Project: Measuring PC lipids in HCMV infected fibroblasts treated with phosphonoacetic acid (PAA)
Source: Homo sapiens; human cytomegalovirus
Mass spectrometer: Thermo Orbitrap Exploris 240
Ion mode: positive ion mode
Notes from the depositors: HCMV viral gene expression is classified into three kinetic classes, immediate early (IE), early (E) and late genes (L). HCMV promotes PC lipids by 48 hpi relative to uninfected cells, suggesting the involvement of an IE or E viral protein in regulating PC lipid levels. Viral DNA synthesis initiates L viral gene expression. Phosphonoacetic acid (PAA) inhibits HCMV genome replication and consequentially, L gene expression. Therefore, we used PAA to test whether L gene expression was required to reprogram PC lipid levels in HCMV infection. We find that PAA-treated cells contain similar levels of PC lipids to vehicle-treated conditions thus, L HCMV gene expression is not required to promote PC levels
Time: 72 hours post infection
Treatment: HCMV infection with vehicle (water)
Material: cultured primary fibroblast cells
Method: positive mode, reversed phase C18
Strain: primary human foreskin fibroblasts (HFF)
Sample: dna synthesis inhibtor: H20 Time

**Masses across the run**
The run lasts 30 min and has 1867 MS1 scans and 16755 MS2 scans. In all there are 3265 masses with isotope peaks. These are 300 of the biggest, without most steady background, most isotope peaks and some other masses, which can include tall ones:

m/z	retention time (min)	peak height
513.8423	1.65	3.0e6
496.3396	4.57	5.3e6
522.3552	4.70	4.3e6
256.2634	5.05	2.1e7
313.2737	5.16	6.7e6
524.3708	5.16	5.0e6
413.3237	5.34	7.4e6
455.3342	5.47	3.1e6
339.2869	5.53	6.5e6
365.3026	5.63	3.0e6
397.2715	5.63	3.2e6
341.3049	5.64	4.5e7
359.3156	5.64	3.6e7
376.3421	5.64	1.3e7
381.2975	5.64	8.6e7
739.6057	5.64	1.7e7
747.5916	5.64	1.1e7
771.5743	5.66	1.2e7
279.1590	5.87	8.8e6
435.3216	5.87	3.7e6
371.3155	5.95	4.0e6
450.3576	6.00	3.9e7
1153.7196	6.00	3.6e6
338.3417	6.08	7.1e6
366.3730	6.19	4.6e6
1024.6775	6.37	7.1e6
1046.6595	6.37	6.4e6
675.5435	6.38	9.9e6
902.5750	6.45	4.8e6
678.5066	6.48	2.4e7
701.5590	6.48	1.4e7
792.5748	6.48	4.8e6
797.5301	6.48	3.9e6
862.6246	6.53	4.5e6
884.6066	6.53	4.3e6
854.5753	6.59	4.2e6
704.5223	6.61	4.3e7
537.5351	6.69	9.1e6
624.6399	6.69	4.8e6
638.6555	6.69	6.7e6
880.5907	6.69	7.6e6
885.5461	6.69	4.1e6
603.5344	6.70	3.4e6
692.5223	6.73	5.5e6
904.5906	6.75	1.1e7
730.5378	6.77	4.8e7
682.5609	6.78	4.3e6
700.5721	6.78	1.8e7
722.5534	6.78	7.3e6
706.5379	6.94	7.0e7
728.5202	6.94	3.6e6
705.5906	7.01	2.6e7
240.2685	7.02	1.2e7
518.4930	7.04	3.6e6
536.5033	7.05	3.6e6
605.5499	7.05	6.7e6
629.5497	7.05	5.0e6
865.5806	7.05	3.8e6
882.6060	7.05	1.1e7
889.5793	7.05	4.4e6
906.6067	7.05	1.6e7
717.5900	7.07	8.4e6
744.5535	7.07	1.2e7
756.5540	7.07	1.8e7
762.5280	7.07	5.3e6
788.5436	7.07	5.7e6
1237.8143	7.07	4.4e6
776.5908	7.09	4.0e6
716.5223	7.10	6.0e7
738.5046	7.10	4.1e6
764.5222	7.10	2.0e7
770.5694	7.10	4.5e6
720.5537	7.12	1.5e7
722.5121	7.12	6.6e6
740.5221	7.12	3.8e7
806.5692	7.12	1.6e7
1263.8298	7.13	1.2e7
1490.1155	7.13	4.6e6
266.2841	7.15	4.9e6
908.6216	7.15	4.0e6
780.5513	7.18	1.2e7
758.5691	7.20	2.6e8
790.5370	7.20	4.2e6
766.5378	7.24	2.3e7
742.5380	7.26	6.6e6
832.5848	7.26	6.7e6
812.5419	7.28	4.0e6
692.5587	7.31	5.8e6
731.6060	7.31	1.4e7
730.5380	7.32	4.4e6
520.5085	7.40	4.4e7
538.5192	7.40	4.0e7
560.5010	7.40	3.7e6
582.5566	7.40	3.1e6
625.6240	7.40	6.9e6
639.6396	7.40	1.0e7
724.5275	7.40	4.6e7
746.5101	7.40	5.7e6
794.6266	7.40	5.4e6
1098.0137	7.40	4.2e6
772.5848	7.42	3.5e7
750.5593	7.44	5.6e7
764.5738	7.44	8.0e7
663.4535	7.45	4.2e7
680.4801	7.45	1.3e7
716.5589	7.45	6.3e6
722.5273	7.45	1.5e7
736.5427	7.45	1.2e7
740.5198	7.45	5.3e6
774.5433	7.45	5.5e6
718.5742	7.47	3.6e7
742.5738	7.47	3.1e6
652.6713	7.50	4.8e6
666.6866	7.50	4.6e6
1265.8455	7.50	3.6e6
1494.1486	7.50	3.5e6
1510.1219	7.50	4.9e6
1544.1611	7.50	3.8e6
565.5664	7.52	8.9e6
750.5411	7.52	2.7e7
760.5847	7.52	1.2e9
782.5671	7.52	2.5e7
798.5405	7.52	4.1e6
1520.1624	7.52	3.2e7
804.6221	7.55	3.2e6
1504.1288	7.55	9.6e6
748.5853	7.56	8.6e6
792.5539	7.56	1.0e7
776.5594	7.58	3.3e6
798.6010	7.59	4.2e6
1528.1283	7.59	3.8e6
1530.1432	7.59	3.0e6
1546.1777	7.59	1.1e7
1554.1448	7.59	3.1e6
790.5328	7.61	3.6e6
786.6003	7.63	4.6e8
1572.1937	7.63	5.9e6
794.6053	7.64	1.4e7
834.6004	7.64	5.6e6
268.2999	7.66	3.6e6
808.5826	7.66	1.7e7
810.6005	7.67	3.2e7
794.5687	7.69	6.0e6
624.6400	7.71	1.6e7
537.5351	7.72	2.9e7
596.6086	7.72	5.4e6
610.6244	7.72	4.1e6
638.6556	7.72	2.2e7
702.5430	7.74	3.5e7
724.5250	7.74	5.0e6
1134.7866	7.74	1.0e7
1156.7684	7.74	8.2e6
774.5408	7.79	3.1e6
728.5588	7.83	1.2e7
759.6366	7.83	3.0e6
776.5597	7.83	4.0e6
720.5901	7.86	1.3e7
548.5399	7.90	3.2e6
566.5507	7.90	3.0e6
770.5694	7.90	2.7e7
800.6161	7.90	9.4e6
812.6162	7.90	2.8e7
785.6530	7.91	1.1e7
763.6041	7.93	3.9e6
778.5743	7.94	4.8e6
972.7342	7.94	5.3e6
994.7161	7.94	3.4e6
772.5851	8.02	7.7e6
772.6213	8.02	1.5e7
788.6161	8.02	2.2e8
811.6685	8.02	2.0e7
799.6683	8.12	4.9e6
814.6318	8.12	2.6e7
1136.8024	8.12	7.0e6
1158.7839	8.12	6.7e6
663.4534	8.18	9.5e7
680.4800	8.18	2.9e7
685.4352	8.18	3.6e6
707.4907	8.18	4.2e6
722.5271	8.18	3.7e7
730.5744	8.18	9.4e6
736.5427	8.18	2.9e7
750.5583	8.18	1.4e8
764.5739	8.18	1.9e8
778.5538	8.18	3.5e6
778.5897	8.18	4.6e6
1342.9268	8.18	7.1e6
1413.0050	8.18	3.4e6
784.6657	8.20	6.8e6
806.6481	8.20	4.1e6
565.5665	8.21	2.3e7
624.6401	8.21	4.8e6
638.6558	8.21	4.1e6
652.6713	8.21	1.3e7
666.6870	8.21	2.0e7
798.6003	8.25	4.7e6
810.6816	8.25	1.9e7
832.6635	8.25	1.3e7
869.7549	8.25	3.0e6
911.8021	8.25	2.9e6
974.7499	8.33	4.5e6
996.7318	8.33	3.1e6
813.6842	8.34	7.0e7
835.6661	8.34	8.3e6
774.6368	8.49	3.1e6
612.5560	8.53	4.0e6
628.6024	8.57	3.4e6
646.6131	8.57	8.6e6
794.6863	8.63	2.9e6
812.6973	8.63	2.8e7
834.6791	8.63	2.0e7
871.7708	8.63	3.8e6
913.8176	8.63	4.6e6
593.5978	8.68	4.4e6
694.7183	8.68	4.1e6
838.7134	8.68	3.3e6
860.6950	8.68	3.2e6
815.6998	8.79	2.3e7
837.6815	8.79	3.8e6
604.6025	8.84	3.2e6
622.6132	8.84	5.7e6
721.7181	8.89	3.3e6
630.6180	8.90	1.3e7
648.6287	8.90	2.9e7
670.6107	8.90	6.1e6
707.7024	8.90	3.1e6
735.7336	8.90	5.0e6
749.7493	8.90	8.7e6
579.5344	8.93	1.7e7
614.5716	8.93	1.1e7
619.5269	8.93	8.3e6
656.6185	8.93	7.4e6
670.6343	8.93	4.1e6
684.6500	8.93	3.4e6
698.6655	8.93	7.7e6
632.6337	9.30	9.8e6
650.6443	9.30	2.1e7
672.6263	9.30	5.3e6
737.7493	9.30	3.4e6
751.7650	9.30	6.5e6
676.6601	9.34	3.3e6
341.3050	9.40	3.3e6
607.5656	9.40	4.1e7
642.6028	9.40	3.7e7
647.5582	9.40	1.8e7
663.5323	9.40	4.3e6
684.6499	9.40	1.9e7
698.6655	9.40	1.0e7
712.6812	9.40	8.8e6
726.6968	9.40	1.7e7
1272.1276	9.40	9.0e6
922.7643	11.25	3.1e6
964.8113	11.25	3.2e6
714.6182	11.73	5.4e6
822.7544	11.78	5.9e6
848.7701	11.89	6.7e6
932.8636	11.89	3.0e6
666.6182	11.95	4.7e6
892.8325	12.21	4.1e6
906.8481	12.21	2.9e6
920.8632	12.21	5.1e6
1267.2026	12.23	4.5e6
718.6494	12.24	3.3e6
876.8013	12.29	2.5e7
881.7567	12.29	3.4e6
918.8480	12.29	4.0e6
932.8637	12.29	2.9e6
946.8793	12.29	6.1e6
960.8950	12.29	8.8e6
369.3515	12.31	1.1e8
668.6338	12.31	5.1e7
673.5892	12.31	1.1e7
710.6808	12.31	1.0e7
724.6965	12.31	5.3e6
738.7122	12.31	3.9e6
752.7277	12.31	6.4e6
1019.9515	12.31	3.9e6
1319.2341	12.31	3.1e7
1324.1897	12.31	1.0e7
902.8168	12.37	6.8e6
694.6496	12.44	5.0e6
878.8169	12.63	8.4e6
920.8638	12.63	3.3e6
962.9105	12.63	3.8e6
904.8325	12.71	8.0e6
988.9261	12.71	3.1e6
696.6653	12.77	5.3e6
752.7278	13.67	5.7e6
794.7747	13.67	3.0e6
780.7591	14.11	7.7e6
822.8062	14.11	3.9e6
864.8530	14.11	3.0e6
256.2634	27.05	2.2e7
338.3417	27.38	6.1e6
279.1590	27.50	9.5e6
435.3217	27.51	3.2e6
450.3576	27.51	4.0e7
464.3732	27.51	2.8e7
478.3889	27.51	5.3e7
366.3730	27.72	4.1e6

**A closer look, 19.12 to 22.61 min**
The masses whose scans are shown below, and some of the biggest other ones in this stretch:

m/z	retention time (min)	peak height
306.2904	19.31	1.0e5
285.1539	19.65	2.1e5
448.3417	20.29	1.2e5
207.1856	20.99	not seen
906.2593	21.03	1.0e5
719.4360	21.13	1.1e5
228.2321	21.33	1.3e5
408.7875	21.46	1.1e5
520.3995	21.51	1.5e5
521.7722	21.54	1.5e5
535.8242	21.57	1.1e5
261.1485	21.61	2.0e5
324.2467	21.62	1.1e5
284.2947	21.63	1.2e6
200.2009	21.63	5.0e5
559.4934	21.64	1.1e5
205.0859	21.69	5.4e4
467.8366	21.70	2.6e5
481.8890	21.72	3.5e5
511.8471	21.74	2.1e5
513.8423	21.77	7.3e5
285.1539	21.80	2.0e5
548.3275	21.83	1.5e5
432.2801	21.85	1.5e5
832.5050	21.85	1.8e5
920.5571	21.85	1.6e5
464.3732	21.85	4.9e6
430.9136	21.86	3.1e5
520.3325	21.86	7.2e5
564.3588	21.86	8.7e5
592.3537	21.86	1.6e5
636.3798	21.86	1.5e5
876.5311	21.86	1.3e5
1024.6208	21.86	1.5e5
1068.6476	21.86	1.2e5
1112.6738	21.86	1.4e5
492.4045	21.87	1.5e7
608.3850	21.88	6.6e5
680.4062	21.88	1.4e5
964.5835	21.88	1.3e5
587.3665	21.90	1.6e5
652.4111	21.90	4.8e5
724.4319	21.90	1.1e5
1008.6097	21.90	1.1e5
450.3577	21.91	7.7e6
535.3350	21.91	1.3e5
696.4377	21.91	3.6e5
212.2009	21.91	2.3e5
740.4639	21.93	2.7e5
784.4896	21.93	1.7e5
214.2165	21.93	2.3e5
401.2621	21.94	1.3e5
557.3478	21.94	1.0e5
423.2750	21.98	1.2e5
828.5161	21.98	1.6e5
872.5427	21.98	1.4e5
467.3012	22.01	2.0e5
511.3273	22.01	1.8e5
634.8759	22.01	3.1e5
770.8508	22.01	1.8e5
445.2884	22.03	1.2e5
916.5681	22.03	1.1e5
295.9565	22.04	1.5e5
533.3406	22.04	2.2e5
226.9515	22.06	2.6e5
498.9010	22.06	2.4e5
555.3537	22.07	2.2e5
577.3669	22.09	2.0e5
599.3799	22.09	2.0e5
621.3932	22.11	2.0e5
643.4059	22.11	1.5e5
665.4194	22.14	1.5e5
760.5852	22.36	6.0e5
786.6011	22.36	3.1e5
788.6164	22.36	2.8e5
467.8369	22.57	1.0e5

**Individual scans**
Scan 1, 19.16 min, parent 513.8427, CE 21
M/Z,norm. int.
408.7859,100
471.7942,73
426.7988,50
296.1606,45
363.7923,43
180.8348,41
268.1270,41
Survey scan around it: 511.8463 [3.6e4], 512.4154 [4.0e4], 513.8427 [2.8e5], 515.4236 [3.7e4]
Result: Likely inorganic or metal-containing ion. Estimated probability 0.65.

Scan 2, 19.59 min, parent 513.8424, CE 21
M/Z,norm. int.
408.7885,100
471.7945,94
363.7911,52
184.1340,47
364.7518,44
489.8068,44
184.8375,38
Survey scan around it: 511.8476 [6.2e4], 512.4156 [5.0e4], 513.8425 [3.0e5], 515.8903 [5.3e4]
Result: Likely inorganic or metal-containing ion. Estimated probability 0.80.

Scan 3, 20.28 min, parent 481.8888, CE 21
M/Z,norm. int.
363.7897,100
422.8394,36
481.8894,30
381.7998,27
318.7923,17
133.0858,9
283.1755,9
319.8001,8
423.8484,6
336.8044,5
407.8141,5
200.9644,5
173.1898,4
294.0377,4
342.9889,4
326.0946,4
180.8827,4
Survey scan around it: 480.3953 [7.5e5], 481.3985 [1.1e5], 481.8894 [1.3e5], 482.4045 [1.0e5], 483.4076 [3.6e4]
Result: Likely inorganic or metal-containing ion. Estimated probability 0.80. The spectrum may be mixed.

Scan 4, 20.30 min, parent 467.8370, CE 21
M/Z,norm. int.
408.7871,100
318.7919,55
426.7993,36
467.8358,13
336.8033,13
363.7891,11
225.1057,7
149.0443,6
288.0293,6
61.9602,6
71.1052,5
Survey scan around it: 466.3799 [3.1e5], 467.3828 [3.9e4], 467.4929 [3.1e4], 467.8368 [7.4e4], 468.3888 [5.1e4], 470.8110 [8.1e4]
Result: Likely inorganic or metal-containing ion. Estimated probability 0.80. The spectrum may be mixed.

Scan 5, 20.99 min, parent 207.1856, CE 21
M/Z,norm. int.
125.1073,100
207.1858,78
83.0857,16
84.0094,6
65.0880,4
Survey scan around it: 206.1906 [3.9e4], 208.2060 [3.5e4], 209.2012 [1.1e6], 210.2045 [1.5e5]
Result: [M+H]+ of C13H22N2; best candidate, uncertain: N,N'-Dicyclohexylcarbodiimide, C(=NC1CCCCC1)=NC1CCCCC1. Estimated probability 0.60. Likely class: Organonitrogen compounds.
Chance of each structure for C13H22N2 [M+H]+:
N,N'-Dicyclohexylcarbodiimide, C(=NC1CCCCC1)=NC1CCCCC1 0.60
something else 0.40

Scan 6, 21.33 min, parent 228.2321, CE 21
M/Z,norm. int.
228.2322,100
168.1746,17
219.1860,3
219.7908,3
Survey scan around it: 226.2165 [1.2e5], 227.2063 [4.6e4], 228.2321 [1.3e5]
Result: Composition C14H30NO+; not identified further. Estimated probability 0.93.

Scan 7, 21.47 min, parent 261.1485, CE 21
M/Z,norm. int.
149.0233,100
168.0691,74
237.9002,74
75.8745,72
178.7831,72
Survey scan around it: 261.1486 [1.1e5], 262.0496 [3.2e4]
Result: Ion formula probably C16H21O3+.

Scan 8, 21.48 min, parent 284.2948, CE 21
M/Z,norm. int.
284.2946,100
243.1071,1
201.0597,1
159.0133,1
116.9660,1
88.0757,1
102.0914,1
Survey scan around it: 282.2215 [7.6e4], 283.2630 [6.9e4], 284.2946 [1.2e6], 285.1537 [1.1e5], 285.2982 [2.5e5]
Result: Ion formula probably C18H38NO+. This scan alone may not settle the call.

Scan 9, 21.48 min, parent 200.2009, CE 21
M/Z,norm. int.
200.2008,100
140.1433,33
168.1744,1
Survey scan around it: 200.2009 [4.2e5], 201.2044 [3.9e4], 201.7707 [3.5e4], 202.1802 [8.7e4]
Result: Likely formula C12H25NO ([M+H]+, ion C12H26NO+). Estimated probability 0.76.

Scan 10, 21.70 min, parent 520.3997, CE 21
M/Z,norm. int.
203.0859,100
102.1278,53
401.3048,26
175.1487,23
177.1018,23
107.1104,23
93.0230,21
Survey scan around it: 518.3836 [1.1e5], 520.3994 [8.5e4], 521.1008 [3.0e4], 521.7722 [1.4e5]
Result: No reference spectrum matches. Tentative formulas, best first: C31H54NO5+, score 0.60.

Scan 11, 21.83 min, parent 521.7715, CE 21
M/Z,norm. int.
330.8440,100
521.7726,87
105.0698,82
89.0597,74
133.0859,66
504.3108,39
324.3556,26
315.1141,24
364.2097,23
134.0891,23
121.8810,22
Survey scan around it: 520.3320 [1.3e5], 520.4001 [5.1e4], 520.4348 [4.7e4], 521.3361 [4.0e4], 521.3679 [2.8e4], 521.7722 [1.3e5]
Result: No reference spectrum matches. No formula scored well.

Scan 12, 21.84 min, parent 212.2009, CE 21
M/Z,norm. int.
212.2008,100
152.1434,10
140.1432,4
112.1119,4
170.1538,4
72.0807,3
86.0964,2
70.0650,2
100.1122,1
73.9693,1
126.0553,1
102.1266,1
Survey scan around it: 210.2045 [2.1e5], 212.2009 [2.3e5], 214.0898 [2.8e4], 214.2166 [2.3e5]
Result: Assigned ions: 152.1434 C10H18N+, 140.1432 C9H18N+. Composition C13H26NO+; not identified further. Estimated probability 0.99.

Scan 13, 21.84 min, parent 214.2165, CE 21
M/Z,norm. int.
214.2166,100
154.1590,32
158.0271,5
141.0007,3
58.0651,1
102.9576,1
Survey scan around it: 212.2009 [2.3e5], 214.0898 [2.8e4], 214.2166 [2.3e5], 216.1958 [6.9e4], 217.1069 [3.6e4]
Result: Assigned product ions: 154.1590 C10H20N+, 58.0651 C3H8N+. Likely formula C13H27NO ([M+H]+, ion C13H28NO+). Estimated probability 0.94.

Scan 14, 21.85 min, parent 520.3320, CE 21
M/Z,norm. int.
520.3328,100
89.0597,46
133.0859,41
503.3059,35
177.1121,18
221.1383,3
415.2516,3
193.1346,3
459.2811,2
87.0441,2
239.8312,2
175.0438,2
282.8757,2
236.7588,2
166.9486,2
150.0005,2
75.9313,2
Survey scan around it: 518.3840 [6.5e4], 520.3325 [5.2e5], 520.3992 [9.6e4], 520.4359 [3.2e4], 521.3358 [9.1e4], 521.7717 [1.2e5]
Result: Formula C22H46O12, ion [M+NH4]+. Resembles undecaethylene glycol (OCCOCCOCCOCCOCCOCCOCCOCCOCCOCCOCCO) but not peak for peak; possibly an isomer.

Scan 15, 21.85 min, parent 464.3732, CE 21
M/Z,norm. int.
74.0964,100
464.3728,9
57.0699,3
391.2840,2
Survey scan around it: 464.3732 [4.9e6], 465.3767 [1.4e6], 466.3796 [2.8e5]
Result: Ion formula probably C28H50NO4+. Estimated probability 0.78.

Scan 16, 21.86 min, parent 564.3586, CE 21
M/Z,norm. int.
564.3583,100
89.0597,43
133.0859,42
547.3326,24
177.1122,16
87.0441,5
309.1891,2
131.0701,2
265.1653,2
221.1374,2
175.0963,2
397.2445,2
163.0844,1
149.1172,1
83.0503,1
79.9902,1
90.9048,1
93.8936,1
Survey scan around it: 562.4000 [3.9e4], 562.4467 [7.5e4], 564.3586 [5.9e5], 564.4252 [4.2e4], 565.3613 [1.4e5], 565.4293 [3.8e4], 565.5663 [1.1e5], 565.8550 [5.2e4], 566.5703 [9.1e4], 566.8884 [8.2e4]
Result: [M+NH4]+, C24H50O13, OCCOCCOCCOCCOCCOCCOCCOCCOCCOCCOCCOCCO, dodecaethylene glycol [level 2]

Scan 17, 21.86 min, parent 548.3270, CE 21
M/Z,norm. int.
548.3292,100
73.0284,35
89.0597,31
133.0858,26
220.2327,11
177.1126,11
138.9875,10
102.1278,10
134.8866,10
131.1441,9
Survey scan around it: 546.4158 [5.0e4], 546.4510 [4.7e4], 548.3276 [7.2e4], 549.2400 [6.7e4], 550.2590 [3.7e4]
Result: Ion formula probably C23H50NO13+. Estimated probability 0.88.

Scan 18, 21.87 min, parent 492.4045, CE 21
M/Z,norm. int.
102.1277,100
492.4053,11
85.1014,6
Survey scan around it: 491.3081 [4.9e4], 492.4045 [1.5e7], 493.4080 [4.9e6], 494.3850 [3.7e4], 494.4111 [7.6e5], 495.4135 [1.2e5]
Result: Assigned ions: 102.1277 C6H16N+, 85.1014 C6H13+. Ion formula probably C30H54NO4+. Estimated probability 0.51.

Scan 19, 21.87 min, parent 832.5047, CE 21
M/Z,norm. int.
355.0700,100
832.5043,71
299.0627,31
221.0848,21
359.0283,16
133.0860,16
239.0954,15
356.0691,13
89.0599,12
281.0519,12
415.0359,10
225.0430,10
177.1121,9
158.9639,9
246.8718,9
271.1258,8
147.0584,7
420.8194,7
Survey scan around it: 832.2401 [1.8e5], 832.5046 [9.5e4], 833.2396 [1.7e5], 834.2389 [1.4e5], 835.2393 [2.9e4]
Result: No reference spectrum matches. No formula scored well. The spectrum may be mixed.

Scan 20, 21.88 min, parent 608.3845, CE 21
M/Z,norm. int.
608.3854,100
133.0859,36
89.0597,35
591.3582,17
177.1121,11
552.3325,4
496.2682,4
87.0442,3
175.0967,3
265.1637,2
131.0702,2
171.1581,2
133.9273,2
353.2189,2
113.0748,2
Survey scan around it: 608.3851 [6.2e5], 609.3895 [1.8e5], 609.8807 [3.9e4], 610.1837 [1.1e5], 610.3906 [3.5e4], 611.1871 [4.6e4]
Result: Tentative: HO-PEG13-OH (C26H54O14, [M+NH4]+), OCCOCCOCCOCCOCCOCCOCCOCCOCCOCCOCCOCCOCCO, or a close isomer.

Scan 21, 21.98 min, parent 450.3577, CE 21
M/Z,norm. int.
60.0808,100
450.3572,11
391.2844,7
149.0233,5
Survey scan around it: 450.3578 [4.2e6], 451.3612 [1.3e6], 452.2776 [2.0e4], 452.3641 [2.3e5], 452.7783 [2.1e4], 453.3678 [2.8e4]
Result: Composition C27H48NO4+; not identified further. Estimated probability 0.97.

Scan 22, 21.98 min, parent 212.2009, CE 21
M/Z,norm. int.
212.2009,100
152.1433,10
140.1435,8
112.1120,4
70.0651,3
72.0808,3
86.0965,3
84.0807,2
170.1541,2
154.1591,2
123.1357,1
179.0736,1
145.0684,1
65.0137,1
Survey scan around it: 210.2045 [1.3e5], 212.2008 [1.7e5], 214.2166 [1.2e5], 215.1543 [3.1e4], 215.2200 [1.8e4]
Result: Fragments: 152.1433 C10H18N+, 140.1435 C9H18N+, 112.1120 C7H14N+, 70.0651 C4H8N+. Composition C13H26NO+; not identified further. Estimated probability 0.99.

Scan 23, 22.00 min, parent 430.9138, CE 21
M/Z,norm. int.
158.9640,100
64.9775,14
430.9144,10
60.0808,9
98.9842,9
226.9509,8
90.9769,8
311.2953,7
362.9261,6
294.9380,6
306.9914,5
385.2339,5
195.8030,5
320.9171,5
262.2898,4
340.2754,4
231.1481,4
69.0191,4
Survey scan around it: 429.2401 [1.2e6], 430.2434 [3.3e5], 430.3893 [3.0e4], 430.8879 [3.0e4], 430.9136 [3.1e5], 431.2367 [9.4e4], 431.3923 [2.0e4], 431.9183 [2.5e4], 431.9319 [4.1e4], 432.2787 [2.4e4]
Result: Likely salt cluster ion. Estimated probability 0.80. The spectrum may be mixed.

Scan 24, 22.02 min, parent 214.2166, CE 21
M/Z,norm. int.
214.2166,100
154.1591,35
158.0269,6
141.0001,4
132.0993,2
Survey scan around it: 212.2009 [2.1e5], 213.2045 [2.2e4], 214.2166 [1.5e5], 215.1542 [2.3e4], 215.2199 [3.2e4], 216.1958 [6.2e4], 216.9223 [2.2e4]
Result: Likely formula C13H27NO ([M+H]+, ion C13H28NO+). Estimated probability 0.94.

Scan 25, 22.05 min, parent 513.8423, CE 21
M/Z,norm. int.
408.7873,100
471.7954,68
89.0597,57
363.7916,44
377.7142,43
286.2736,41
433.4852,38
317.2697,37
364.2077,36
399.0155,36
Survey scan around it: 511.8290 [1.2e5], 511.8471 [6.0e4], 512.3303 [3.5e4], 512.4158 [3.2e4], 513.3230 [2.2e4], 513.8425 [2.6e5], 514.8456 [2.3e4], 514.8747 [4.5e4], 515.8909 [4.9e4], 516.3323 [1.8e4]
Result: Likely inorganic or metal-containing ion. This scan alone may not settle the call. Estimated probability 0.78.

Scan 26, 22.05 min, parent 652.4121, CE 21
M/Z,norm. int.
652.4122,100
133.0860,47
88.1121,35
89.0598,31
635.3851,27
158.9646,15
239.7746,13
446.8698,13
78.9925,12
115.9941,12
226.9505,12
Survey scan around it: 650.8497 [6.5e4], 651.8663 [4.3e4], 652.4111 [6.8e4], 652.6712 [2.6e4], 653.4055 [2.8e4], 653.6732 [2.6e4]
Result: Fragment formulas: 635.3851 C28H59O15+, 133.0860 C6H13O3+, 89.0598 C4H9O2+. Ion formula probably C28H62NO15+. Estimated probability 0.74. The spectrum may be mixed.

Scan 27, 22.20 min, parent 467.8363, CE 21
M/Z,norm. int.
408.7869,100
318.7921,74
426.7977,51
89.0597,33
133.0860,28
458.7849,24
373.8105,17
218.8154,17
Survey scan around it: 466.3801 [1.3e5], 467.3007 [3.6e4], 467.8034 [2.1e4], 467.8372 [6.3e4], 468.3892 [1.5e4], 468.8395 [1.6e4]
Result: Likely inorganic or metal-containing ion. Estimated probability 0.80. The spectrum may be mixed.

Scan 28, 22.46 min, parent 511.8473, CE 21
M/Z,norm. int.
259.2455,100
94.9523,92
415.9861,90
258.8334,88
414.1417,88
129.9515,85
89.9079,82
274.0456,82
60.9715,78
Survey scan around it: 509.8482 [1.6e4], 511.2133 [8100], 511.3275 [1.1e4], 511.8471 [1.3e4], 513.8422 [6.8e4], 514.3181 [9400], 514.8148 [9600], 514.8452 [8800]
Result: Likely inorganic or metal-containing ion. Estimated probability 0.65. The spectrum may be mixed.

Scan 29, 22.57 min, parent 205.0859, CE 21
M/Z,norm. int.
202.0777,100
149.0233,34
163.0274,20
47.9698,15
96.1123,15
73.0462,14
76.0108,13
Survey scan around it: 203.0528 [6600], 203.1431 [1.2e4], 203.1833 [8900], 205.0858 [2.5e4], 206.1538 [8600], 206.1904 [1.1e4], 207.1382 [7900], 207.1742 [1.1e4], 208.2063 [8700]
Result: Ion formula probably C12H13O3+. This scan alone may not settle the call.

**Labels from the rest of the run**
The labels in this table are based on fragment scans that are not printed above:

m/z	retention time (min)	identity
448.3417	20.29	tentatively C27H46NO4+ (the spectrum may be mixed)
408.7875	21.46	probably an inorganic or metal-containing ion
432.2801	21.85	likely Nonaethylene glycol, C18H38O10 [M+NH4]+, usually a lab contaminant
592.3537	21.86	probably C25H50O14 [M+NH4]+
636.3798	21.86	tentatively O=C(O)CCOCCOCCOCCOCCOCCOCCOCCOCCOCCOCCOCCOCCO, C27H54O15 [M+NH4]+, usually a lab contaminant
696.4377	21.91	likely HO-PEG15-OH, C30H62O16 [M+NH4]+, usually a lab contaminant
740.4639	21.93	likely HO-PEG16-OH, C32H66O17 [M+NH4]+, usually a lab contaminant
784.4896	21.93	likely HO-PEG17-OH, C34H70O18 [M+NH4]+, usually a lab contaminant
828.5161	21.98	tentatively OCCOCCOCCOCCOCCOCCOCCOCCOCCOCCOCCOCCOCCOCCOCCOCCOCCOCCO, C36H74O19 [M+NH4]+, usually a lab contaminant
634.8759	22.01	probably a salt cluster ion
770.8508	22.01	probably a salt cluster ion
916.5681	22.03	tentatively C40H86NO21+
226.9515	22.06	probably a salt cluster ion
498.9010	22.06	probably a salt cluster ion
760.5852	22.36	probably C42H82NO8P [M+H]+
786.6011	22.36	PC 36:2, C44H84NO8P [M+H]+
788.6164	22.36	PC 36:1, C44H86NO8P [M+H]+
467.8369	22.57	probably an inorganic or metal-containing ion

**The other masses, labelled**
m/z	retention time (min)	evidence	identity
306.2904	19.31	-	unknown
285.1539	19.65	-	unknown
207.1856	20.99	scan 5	tentatively N,N'-Dicyclohexylcarbodiimide, C13H22N2 [M+H]+ (not in the survey scan, so doubtful)
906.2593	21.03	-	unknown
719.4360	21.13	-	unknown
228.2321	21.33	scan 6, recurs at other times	C14H30NO+ (perhaps background, or a peak's tail)
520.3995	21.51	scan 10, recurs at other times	unknown (perhaps background, or a peak's tail)
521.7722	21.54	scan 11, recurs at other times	unknown (perhaps background, or a peak's tail)
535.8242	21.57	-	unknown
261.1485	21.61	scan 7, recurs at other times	tentatively C16H21O3+ (perhaps background, or a peak's tail)
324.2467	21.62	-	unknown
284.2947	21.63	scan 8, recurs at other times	tentatively C18H38NO+ (perhaps background, or a peak's tail)
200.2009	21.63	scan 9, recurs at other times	probably C12H25NO [M+H]+ (perhaps background, or a peak's tail)
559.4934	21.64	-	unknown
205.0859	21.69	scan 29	tentatively C12H13O3+
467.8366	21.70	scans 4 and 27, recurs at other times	probably an inorganic or metal-containing ion (perhaps background, or a peak's tail)
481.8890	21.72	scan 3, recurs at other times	probably an inorganic or metal-containing ion (perhaps background, or a peak's tail)
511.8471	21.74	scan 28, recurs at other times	probably an inorganic or metal-containing ion (perhaps background, or a peak's tail)
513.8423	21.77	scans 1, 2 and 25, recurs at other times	probably an inorganic or metal-containing ion (perhaps background, or a peak's tail)
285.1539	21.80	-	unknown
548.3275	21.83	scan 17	tentatively C23H50NO13+
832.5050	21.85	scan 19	unknown
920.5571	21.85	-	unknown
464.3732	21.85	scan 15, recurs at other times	tentatively C28H50NO4+ (perhaps background, or a peak's tail)
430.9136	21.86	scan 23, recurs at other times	probably a salt cluster ion (perhaps background, or a peak's tail)
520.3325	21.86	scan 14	tentatively undecaethylene glycol or an isomer, C22H46O12 [M+NH4]+, usually a lab contaminant
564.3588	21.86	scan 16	putatively dodecaethylene glycol, C24H50O13 [M+NH4]+, usually a lab contaminant
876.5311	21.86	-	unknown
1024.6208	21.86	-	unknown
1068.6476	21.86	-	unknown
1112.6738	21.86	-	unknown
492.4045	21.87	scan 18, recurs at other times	tentatively C30H54NO4+ (perhaps background, or a peak's tail)
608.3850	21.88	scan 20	tentatively HO-PEG13-OH or an isomer, C26H54O14 [M+NH4]+, usually a lab contaminant
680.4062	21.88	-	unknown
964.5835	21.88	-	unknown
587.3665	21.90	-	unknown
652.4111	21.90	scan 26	tentatively C28H62NO15+ (the spectrum may be mixed)
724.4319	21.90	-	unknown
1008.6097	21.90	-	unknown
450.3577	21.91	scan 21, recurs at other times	C27H48NO4+ (perhaps background, or a peak's tail)
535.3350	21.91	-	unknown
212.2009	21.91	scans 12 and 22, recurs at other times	C13H26NO+ (perhaps background, or a peak's tail)
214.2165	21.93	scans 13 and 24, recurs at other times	probably C13H27NO [M+H]+ (perhaps background, or a peak's tail)
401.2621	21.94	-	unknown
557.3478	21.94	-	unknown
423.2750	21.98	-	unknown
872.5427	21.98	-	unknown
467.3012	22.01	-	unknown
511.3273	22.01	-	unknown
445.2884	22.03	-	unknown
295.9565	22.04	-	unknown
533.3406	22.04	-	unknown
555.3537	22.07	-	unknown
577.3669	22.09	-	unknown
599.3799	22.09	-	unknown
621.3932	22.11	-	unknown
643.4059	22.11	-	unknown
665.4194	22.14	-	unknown